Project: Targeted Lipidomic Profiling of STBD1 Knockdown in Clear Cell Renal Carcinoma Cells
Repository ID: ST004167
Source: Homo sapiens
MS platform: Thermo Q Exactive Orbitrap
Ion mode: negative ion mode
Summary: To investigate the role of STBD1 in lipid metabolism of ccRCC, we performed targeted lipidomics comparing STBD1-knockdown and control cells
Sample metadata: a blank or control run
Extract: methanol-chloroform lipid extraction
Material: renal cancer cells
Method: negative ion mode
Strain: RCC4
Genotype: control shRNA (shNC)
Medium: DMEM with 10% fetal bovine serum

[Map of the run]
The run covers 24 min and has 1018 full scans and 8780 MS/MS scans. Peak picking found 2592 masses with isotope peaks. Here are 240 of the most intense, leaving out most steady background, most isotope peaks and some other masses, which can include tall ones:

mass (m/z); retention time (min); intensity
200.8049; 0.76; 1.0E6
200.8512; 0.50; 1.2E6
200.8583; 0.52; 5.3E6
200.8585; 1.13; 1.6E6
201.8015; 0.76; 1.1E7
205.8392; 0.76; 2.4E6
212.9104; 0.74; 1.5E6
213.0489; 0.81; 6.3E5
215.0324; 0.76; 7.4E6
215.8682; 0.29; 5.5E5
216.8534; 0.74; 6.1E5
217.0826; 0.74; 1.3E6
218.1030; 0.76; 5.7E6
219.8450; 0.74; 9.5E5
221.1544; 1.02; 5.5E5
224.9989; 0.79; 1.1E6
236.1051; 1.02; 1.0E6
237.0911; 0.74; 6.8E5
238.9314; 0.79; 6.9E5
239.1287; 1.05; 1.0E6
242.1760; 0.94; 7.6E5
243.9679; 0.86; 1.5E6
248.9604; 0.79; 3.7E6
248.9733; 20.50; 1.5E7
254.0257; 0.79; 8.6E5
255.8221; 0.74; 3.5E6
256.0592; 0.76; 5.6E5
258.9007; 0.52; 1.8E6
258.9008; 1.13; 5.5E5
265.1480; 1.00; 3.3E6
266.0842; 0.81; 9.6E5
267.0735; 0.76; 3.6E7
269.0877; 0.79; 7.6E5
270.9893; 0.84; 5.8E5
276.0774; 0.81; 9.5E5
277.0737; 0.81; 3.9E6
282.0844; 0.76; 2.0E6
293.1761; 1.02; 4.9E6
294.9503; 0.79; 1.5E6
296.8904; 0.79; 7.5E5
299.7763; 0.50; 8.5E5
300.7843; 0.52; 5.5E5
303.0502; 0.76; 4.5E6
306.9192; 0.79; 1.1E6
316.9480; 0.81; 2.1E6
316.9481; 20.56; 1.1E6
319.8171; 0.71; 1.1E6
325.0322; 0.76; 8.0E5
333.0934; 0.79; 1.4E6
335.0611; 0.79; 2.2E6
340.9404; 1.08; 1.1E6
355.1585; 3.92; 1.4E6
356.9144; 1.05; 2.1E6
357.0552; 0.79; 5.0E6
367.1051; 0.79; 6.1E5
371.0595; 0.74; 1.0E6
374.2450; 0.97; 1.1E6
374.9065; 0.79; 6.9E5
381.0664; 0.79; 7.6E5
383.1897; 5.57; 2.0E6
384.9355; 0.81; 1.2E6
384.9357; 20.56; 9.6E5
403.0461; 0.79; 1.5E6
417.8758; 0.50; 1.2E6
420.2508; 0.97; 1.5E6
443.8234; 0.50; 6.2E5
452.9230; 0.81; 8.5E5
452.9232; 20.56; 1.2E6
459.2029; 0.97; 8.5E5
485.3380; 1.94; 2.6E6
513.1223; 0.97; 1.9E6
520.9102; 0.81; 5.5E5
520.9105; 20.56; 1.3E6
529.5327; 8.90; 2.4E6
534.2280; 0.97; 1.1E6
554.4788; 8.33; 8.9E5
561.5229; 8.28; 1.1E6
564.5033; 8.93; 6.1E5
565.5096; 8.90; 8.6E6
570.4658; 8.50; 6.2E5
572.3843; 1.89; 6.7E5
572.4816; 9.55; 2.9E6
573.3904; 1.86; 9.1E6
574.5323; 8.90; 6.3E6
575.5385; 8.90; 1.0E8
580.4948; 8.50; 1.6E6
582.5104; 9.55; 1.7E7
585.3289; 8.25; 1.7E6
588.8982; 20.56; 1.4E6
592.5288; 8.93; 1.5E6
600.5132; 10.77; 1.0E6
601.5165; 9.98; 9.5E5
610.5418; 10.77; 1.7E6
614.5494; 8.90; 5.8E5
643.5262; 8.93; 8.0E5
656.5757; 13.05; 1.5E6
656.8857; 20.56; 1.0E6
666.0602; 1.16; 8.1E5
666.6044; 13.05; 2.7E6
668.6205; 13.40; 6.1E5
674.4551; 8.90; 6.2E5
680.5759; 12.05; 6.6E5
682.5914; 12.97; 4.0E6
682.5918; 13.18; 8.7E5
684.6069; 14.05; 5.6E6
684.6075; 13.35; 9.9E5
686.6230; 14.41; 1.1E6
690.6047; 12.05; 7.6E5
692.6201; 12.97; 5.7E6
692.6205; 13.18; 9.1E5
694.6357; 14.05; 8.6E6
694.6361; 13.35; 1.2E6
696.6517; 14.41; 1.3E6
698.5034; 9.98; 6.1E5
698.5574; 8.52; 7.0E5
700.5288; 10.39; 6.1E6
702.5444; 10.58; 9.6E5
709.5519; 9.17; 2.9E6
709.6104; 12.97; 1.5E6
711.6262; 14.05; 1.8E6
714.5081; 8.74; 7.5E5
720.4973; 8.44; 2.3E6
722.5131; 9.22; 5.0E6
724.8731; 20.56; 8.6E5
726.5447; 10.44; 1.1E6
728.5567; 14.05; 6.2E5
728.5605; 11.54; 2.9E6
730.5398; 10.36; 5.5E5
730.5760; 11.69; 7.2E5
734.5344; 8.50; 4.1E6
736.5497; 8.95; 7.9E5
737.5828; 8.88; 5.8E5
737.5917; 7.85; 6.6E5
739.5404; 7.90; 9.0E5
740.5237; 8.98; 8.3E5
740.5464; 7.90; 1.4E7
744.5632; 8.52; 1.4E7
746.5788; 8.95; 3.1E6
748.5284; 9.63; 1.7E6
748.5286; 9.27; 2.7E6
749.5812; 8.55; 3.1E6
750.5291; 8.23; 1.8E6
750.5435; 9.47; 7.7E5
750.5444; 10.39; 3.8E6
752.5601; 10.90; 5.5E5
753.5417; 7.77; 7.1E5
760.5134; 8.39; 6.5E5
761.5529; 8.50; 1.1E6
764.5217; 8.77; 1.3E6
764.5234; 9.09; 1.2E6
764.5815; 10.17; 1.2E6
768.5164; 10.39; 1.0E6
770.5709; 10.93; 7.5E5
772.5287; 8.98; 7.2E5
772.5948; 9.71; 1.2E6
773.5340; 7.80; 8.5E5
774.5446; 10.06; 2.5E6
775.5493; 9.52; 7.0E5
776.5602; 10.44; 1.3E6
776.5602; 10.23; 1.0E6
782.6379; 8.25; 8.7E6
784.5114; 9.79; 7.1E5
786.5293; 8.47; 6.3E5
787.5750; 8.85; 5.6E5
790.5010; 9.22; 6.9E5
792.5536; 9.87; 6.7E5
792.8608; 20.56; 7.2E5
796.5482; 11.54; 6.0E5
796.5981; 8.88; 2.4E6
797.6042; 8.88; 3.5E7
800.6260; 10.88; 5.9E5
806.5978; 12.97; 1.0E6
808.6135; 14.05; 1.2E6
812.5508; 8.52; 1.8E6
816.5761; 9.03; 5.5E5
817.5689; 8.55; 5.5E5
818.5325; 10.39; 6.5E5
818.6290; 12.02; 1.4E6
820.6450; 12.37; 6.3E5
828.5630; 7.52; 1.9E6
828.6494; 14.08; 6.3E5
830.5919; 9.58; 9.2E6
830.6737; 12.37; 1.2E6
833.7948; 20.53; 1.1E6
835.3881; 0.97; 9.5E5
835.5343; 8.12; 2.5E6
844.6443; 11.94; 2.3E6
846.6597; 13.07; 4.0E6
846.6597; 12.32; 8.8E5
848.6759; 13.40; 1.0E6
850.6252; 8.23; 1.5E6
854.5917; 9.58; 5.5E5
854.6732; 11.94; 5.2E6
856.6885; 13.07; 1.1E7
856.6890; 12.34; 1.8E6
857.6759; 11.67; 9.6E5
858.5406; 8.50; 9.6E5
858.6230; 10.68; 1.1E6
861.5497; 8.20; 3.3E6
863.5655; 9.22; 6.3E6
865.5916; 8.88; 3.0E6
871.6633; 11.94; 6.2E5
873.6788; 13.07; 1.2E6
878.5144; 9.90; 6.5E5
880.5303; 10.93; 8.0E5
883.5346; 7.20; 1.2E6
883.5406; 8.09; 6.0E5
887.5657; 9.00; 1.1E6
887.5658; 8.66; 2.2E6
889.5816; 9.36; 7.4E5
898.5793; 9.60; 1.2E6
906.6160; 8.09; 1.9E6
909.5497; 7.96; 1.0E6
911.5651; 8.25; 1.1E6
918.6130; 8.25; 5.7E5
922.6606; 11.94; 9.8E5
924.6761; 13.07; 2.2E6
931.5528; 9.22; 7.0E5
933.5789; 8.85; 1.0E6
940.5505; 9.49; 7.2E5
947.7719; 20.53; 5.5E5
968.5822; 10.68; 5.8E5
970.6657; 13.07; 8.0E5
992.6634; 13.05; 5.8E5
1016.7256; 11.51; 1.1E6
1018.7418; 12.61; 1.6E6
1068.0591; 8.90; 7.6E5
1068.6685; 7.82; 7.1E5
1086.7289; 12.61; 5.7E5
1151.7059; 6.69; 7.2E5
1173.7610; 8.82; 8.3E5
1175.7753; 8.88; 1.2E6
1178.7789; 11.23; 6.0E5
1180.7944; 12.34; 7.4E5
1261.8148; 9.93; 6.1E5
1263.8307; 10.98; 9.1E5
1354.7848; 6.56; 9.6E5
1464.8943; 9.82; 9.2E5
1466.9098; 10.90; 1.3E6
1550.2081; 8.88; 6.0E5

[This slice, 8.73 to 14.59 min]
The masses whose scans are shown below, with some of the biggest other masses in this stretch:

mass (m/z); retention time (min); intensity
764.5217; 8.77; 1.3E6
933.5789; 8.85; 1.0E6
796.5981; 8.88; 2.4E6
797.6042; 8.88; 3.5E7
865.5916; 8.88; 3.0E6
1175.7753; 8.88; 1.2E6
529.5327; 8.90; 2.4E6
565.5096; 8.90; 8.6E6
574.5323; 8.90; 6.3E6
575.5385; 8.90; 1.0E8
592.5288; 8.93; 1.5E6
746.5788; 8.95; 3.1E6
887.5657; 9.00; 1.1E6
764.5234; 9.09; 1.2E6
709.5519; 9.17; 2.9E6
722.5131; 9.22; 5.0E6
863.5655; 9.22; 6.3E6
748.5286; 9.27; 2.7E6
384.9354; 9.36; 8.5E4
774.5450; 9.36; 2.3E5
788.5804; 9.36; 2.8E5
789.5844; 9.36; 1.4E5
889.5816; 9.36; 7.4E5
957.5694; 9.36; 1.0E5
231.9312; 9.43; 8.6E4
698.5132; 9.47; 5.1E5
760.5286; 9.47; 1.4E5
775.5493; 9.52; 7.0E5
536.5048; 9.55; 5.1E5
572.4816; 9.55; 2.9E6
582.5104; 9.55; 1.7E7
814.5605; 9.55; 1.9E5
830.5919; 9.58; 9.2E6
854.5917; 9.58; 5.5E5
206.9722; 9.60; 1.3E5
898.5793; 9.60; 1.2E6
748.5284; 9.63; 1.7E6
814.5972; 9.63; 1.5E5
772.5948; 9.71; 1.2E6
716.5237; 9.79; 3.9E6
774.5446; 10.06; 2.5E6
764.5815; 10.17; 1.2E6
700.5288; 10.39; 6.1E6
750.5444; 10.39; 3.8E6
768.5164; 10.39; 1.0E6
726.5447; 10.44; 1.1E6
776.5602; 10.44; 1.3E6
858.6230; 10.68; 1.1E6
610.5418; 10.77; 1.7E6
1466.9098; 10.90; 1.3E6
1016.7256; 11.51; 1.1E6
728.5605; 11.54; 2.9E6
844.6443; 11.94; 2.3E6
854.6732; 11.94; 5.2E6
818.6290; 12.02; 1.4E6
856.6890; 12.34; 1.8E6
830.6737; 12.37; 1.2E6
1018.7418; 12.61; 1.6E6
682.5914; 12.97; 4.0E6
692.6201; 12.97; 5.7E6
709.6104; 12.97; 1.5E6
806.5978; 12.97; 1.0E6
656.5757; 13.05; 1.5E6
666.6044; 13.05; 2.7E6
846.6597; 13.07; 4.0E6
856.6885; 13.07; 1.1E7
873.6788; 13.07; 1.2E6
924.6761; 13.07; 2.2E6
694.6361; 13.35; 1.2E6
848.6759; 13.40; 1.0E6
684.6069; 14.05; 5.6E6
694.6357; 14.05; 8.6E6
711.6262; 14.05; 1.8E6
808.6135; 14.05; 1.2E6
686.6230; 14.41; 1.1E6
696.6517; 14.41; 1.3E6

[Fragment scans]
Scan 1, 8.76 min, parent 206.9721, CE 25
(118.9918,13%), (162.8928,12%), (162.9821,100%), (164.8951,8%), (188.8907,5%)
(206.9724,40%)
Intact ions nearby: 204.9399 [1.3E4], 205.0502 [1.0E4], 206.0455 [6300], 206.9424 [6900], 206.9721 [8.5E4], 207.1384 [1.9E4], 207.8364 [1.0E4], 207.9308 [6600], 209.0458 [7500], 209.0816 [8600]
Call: Likely inorganic or metal-containing ion.

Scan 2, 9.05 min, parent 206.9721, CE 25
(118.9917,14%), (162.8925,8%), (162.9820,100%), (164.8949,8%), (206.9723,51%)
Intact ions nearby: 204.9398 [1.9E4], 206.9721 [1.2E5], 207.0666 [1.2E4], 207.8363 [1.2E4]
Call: Likely inorganic or metal-containing ion.

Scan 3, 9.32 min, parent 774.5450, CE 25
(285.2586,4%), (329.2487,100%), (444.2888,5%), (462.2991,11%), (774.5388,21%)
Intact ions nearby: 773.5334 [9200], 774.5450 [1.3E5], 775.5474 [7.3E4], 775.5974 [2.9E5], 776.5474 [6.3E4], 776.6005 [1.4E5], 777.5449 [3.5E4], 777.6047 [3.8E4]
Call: A weak lead: PE O-40:7, C45H78NO7P, [M-H]-.
Peaks:
  285.2586 C21H33-
  329.2487 C22H33O2-
  444.2888 C23H43NO5P-
  462.2991 C23H45NO6P-
  774.5388 precursor

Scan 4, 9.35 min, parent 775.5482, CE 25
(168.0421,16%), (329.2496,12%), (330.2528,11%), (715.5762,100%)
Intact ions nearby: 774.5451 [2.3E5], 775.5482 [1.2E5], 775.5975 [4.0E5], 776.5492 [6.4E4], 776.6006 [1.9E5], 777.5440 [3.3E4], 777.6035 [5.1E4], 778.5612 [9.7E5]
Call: Best ion formula, uncertain: C42H80O10P-. A better scan would help confirm this. The spectrum may be mixed.

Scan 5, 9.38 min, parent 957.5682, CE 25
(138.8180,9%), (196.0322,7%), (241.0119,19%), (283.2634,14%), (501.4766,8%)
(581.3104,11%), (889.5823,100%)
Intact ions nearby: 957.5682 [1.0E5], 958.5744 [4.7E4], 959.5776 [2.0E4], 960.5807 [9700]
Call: A weak lead: PI 38:2, C47H87O13P, [M-H+HCOONa]-. This ion alone may not settle the call.
Peaks:
  283.2634 C18H35O2-
  581.3104 C27H50O11P-
  889.5823 C47H86O13P-

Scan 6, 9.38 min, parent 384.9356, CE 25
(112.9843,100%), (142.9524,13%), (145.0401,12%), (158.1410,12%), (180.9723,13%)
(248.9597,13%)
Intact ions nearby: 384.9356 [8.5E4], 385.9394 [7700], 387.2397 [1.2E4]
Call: Reads as salt cluster ion (C6O6F9Na2-).

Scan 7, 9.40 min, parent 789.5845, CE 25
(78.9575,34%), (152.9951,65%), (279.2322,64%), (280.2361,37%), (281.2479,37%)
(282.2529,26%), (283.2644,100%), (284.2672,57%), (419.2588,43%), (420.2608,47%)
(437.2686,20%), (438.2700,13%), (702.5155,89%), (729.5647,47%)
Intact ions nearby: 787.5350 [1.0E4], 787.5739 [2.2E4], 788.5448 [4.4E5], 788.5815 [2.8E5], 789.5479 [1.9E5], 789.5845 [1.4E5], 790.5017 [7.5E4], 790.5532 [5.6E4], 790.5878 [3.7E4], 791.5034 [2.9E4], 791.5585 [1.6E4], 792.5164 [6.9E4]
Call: Best ion formula, uncertain: C43H83NO9P-. The selected precursor is its M+1 isotope peak. The spectrum may be mixed.

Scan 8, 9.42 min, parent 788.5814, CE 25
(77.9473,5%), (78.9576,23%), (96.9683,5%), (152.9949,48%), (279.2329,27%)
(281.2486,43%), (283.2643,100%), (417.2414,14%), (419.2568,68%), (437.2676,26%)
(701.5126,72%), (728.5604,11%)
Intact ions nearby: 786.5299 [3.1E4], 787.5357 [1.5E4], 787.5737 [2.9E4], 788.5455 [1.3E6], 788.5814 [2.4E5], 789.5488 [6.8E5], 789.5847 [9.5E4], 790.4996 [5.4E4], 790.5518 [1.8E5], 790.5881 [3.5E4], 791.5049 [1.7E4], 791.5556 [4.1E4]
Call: Best ion formula, uncertain: C43H83NO9P-. Likely class: Glycerophospholipids. The spectrum may be mixed.
Peaks:
  152.9949 C3H6O5P-
  279.2329 C18H31O2-
  281.2486 C18H33O2-
  283.2643 C18H35O2-
  417.2414 C21H38O6P-
  419.2568 C21H40O6P-
  437.2676 C21H42O7P-
  701.5126 C39H74O8P-
  728.5604 C41H79NO7P-

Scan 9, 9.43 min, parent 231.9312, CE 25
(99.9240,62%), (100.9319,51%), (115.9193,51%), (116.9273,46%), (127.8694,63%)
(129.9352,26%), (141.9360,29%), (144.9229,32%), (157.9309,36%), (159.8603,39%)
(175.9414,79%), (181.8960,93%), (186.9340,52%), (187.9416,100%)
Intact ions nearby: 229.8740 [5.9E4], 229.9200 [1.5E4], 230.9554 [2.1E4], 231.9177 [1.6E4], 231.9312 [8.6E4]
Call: Likely inorganic or metal-containing ion.

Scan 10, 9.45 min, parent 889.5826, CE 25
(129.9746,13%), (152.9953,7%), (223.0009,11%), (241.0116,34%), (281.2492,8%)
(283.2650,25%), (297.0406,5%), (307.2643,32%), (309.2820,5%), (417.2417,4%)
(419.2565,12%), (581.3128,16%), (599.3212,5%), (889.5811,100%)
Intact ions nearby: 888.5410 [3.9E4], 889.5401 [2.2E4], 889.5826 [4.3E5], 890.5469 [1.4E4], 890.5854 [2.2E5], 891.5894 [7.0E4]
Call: Elutes with scan 5, and the two masses fit one molecule, C47H87O13P, as [M-H+HCOONa]- there and [M-H]- here. [M-H]- of PI 18:0_20:2, C47H87O13P (rule-based lipid annotation).
Peaks:
  152.9953 C3H6O5P-
  223.0009 C6H8O7P-
  241.0116 C6H10O8P-
  281.2492 C18H33O2-
  283.2650 C18H35O2-
  297.0406 C16H9O6-
  307.2643 C20H35O2-
  417.2417 C21H38O6P-
  419.2565 C21H40O6P-
  599.3212 C27H52O12P-
  889.5811 precursor

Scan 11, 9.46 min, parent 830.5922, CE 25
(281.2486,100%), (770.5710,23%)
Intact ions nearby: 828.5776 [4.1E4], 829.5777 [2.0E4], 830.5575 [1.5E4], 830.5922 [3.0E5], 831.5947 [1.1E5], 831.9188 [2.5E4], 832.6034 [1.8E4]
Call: Lipid: PC 18:1_18:1 (C44H84NO8P, [M+HCOO]-).
Peaks:
  281.2486 C18H33O2-
  770.5710 C43H81NO8P-

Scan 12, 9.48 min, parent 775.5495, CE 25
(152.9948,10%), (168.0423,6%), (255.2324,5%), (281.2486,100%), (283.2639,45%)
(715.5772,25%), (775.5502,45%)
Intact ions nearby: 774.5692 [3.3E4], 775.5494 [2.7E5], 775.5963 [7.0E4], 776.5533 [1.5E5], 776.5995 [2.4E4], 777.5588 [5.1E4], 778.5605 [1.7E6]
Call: The fragments point to phosphatidylglycerol (or its isomer BMP): PG 18:0_18:1, C42H81O10P, [M-H]-.
Peaks:
  152.9948 C3H6O5P-
  255.2324 C16H31O2-
  281.2486 C18H33O2-
  283.2639 C18H35O2-
  775.5502 precursor

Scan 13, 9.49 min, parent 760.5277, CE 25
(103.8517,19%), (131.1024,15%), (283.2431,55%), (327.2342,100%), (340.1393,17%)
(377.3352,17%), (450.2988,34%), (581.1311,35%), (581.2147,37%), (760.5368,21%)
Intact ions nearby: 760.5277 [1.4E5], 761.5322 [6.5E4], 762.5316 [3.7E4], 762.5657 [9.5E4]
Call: Ion formula C44H75NO7P-; adduct and structure open.

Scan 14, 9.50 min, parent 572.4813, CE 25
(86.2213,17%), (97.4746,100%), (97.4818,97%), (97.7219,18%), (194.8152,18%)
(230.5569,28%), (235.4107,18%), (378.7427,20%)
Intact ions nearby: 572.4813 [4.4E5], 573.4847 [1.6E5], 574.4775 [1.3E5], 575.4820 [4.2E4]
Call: Ion formula C34H67ClNO3-; adduct and structure open. This ion alone may not settle the call. Much of the strong signal is not assigned to this ion.

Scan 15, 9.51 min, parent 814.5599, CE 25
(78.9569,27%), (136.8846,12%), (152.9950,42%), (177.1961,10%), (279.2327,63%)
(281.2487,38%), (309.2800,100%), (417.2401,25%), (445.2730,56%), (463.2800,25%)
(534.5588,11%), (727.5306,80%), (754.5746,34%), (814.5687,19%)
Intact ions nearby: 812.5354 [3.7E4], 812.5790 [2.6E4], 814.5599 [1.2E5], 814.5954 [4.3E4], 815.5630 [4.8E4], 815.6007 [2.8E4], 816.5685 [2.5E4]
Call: The fragments point to phosphatidylserine: PS 18:1_20:1, C44H82NO10P, [M-H]-.
Peaks:
  152.9950 C3H6O5P-
  279.2327 C18H31O2-
  281.2487 C18H33O2-
  309.2800 C20H37O2-
  417.2401 C21H38O6P-
  445.2730 C23H42O6P-
  814.5687 precursor

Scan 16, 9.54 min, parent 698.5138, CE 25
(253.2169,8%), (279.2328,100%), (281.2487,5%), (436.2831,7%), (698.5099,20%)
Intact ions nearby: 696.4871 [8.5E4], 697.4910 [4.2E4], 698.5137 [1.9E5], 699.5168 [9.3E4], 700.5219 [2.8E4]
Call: Ion C39H73NO7P-, likely [M-H]- of C39H74NO7P; structure open.
Peaks:
  253.2169 C16H29O2-
  279.2328 C18H31O2-
  281.2487 C18H33O2-
  436.2831 C21H43NO6P-
  698.5099 precursor

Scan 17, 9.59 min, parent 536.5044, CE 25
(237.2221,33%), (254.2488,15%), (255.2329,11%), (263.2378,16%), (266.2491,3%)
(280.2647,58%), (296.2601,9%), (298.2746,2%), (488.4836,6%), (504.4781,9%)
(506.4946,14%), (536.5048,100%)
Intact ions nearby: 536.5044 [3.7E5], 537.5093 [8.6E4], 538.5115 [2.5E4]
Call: Appears at about the same time as scan 14, and the two masses fit one molecule, C34H67NO3, as [M+Cl]- there and [M-H]- here. C34H67NO3, seen as [M-H]-: Cer 34:1;O2. Sum composition; the individual chains are not resolved. Class: ceramide.
Peaks:
  237.2221 C16H29O-
  254.2488 C16H32NO-
  255.2329 C16H31O2-
  263.2378 C18H31O-
  280.2647 C18H34NO-
  296.2601 C18H34NO2-
  488.4836 C33H62NO-
  504.4781 C33H62NO2-
  506.4946 C33H64NO2-
  536.5048 precursor

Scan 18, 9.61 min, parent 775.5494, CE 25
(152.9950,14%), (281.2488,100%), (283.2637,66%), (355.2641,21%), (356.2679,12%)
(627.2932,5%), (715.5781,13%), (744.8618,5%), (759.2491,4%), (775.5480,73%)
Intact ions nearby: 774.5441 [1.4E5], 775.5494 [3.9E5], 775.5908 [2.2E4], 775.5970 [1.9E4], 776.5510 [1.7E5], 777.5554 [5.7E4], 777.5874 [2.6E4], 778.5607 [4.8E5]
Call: phosphatidylglycerol (or its isomer BMP); PG 18:0_18:1; C42H81O10P; [M-H]-.
Peaks:
  152.9950 C3H6O5P-
  281.2488 C18H33O2-
  283.2637 C18H35O2-
  355.2641 C24H35O2-
  775.5480 precursor

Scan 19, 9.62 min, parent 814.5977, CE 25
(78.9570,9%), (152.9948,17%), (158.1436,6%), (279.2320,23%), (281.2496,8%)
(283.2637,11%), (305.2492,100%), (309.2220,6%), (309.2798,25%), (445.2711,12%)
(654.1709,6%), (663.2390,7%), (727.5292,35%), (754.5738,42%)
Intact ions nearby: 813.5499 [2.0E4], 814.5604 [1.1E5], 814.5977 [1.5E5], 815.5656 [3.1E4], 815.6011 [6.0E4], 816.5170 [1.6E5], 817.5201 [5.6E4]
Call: A weak lead: PC O-36:3, C44H84NO7P, [M+HCOO]-.
Peaks:
  152.9948 C3H6O5P-
  279.2320 C18H31O2-
  283.2637 C18H35O2-
  305.2492 C20H33O2-
  309.2220 C22H29O-
  309.2798 C20H37O2-
  445.2711 C23H42O6P-
  727.5292 C41H76O8P-
  754.5738 C43H81NO7P-

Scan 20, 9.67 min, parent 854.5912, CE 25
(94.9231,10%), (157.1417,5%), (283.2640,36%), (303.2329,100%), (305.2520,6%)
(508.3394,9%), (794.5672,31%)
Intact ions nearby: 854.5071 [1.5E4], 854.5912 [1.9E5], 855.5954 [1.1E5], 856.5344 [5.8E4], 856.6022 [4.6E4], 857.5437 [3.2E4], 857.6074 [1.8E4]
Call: The fragments point to phosphatidylcholine: PC 18:0_20:4, C46H84NO8P, [M+HCOO]-.
Peaks:
  283.2640 C18H35O2-
  303.2329 C20H31O2-
  508.3394 C25H51NO7P-

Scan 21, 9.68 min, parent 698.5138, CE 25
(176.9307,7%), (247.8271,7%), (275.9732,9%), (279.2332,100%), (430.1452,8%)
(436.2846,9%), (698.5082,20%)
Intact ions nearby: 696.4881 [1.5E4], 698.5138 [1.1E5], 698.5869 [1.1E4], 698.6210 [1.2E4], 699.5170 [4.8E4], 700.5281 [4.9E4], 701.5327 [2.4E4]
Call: Ion C39H73NO7P-, likely [M-H]- of C39H74NO7P; structure open.
Peaks:
  279.2332 C18H31O2-
  698.5082 precursor

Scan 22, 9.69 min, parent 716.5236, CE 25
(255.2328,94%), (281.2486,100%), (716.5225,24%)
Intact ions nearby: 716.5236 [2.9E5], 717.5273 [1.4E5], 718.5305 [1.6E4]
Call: [M-H]- of PE 16:0_18:1, C39H76NO8P (rule-based lipid annotation).
Peaks:
  255.2328 C16H31O2-
  281.2486 C18H33O2-
  716.5225 precursor

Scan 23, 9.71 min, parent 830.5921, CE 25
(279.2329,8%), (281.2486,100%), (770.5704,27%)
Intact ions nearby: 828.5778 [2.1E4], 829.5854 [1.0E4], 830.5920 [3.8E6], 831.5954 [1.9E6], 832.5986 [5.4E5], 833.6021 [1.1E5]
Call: [M+HCOO]- of PC 18:1_18:1, C44H84NO8P (rule-based lipid annotation).
Peaks:
  279.2329 C18H31O2-
  281.2486 C18H33O2-
  770.5704 C43H81NO8P-

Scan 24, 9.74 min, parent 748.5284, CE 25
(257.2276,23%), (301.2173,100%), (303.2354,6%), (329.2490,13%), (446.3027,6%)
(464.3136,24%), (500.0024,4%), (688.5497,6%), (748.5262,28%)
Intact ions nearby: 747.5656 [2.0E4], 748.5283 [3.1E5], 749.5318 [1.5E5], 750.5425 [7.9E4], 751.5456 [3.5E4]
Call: Ion C43H75NO7P-, likely [M-H]- of C43H76NO7P; structure open. Likely class: Glycerophospholipids.
Peaks:
  257.2276 C19H29-
  301.2173 C20H29O2-
  329.2490 C22H33O2-
  446.3027 C23H45NO5P-
  464.3136 C23H47NO6P-
  748.5262 precursor

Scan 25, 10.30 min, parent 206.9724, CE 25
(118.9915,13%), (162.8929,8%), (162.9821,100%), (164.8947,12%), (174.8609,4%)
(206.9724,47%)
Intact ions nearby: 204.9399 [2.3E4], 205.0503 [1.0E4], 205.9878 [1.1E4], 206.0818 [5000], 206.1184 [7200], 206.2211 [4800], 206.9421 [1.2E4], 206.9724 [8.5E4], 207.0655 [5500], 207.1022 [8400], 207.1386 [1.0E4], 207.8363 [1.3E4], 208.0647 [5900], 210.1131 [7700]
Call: Likely inorganic or metal-containing ion.

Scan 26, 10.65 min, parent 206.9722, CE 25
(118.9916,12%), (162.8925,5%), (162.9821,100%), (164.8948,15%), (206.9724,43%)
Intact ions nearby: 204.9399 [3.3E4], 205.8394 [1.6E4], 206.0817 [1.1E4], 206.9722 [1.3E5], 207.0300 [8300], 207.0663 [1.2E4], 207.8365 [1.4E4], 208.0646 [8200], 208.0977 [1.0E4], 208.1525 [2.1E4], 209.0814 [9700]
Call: Likely inorganic or metal-containing ion.

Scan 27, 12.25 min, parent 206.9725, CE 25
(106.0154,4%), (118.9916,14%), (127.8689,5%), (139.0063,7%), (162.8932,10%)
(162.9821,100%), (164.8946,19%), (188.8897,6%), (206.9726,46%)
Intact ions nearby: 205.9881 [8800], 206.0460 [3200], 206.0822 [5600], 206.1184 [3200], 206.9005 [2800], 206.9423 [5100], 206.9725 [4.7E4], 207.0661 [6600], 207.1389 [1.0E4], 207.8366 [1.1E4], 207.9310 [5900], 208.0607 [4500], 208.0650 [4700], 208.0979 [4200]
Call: Likely inorganic or metal-containing ion.

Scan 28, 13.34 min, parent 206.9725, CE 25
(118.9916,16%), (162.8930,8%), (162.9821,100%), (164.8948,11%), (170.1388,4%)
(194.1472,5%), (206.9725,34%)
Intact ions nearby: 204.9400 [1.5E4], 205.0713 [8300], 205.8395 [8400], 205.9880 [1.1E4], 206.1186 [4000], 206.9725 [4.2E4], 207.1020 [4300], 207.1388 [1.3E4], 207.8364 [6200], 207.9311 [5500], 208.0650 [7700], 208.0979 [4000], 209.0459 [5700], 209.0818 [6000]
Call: Likely inorganic or metal-containing ion.

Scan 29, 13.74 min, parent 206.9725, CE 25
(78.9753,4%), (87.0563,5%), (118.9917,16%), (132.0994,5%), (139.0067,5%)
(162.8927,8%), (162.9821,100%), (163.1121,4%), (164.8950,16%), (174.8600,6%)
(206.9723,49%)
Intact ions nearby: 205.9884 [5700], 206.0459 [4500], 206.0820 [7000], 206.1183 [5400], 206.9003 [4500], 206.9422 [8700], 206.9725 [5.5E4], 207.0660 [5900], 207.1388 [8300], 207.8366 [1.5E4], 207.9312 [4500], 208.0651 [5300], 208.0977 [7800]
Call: Likely inorganic or metal-containing ion.

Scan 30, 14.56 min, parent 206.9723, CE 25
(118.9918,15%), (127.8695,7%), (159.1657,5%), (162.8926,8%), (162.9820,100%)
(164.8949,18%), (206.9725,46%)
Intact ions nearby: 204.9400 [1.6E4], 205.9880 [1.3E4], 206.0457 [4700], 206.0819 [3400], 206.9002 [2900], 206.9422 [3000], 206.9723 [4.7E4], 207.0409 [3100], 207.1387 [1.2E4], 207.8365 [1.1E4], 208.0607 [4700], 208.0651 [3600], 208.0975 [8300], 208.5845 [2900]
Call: Likely inorganic or metal-containing ion.

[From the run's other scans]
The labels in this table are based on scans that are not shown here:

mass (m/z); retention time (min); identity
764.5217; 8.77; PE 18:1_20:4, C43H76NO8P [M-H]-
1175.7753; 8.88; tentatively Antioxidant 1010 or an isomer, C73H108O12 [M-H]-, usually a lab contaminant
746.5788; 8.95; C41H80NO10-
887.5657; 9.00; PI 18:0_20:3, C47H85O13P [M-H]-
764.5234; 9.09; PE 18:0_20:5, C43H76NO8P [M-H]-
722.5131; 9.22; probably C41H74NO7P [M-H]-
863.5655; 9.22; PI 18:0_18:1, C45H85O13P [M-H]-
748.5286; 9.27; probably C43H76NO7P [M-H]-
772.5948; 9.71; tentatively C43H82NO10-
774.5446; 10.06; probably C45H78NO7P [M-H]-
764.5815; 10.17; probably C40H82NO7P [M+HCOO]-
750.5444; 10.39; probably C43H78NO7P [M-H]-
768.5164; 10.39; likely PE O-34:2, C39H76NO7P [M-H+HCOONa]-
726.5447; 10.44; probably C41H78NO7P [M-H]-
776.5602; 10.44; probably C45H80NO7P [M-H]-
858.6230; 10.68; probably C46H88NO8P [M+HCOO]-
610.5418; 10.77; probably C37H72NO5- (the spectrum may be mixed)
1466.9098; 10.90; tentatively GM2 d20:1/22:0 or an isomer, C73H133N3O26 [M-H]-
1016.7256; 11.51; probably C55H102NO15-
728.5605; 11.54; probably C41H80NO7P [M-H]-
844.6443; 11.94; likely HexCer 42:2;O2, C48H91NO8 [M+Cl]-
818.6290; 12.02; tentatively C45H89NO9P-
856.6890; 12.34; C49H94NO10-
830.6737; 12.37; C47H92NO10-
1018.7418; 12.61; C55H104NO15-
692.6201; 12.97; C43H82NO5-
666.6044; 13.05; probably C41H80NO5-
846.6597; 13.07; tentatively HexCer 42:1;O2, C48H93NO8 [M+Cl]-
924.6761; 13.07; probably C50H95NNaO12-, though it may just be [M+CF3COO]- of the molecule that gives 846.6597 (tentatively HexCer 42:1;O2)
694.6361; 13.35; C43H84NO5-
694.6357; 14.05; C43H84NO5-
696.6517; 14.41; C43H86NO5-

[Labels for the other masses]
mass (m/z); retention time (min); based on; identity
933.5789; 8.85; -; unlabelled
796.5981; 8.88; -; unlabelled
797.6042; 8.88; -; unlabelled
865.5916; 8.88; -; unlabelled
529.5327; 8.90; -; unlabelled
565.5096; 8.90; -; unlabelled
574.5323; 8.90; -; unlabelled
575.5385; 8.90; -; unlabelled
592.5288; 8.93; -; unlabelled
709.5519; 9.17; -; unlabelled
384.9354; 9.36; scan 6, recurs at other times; probably a salt cluster ion (perhaps background, or a peak's tail)
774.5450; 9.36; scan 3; tentatively PE O-40:7, C45H78NO7P [M-H]-
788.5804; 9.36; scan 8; tentatively C43H83NO9P- (the spectrum may be mixed)
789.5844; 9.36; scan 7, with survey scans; probably an isotope peak of 788.5804
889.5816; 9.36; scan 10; PI 18:0_20:2, C47H87O13P [M-H]-
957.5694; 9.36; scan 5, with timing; probably [M-H+HCOONa]- of the molecule that gives 889.5816 (PI 18:0_20:2)
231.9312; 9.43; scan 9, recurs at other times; probably an inorganic or metal-containing ion (perhaps background, or a peak's tail)
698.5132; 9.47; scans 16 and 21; probably C39H74NO7P [M-H]-
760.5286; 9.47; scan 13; probably C44H75NO7P-
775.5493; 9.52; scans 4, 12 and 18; PG 18:0_18:1 or its isomer BMP, C42H81O10P [M-H]-
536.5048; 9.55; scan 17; putatively Cer 34:1;O2, C34H67NO3 [M-H]-
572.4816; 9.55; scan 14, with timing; probably [M+Cl]- of the molecule that gives 536.5048 (putatively Cer 34:1;O2)
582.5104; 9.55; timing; probably [M+HCOO]- of the molecule that gives 536.5048 (putatively Cer 34:1;O2)
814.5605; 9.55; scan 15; PS 18:1_20:1, C44H82NO10P [M-H]-
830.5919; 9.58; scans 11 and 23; PC 18:1_18:1, C44H84NO8P [M+HCOO]-
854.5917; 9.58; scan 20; PC 18:0_20:4, C46H84NO8P [M+HCOO]-
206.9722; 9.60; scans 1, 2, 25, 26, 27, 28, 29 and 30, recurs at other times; probably an inorganic or metal-containing ion (perhaps background, or a peak's tail)
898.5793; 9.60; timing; probably [M+HCOO+HCOONa]- of the molecule that gives 830.5919 (PC 18:1_18:1)
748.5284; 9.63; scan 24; probably C43H76NO7P [M-H]-
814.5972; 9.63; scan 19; tentatively PC O-36:3, C44H84NO7P [M+HCOO]-
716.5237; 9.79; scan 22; PE 16:0_18:1, C39H76NO8P [M-H]-
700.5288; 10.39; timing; probably [M-H]- of the molecule that gives 768.5164 (likely PE O-34:2)
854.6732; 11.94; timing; probably [M+HCOO]- of the molecule that gives 844.6443 (likely HexCer 42:2;O2)
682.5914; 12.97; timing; probably [M+Cl]- of the molecule that gives 692.6201 (C42H81NO3)
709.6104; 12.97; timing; probably [M+NO3]- of the molecule that gives 692.6201 (C42H81NO3)
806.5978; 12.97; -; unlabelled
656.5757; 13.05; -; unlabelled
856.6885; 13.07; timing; probably [M+HCOO]- of the molecule that gives 846.6597 (tentatively HexCer 42:1;O2)
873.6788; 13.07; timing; probably [M+NO3]- of the molecule that gives 846.6597 (tentatively HexCer 42:1;O2)
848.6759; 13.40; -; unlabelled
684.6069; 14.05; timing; probably [M+Cl]- of the molecule that gives 694.6357 (C42H83NO3)
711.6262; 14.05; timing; probably [M+NO3]- of the molecule that gives 694.6357 (C42H83NO3)
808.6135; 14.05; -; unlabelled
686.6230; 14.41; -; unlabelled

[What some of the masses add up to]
- At 9.36 min, 2 masses probably come from one molecule, PI 18:0_20:2 (C47H87O13P): 889.5816 [M-H]- and 957.5694 [M-H+HCOONa]-.
- At 9.55 min, 3 masses probably come from one molecule, putatively Cer 34:1;O2 (C34H67NO3): 536.5048 [M-H]-, 582.5104 [M+HCOO]- and 572.4816 [M+Cl]-.
- At 9.58 min, 2 masses probably come from one molecule, PC 18:1_18:1 (C44H84NO8P): 830.5919 [M+HCOO]- and 898.5793 [M+HCOO+HCOONa]-.
- At 10.39 min, 2 masses probably come from one molecule, likely PE O-34:2 (C39H76NO7P): 768.5164 [M-H+HCOONa]- and 700.5288 [M-H]-.
- At 11.94 min, 2 masses probably come from one molecule, likely HexCer 42:2;O2 (C48H91NO8): 844.6443 [M+Cl]- and 854.6732 [M+HCOO]-.
- At 12.97 min, 3 masses probably come from one molecule, C42H81NO3: 692.6201 [M+HCOO]-, 682.5914 [M+Cl]- and 709.6104 [M+NO3]-.
- At 13.07 min, 3 masses probably come from one molecule, tentatively HexCer 42:1;O2 (C48H93NO8): 846.6597 [M+Cl]-, 856.6885 [M+HCOO]- and 873.6788 [M+NO3]-.
- At 14.05 min, 3 masses probably come from one molecule, C42H83NO3: 694.6357 [M+HCOO]-, 684.6069 [M+Cl]- and 711.6262 [M+NO3]-.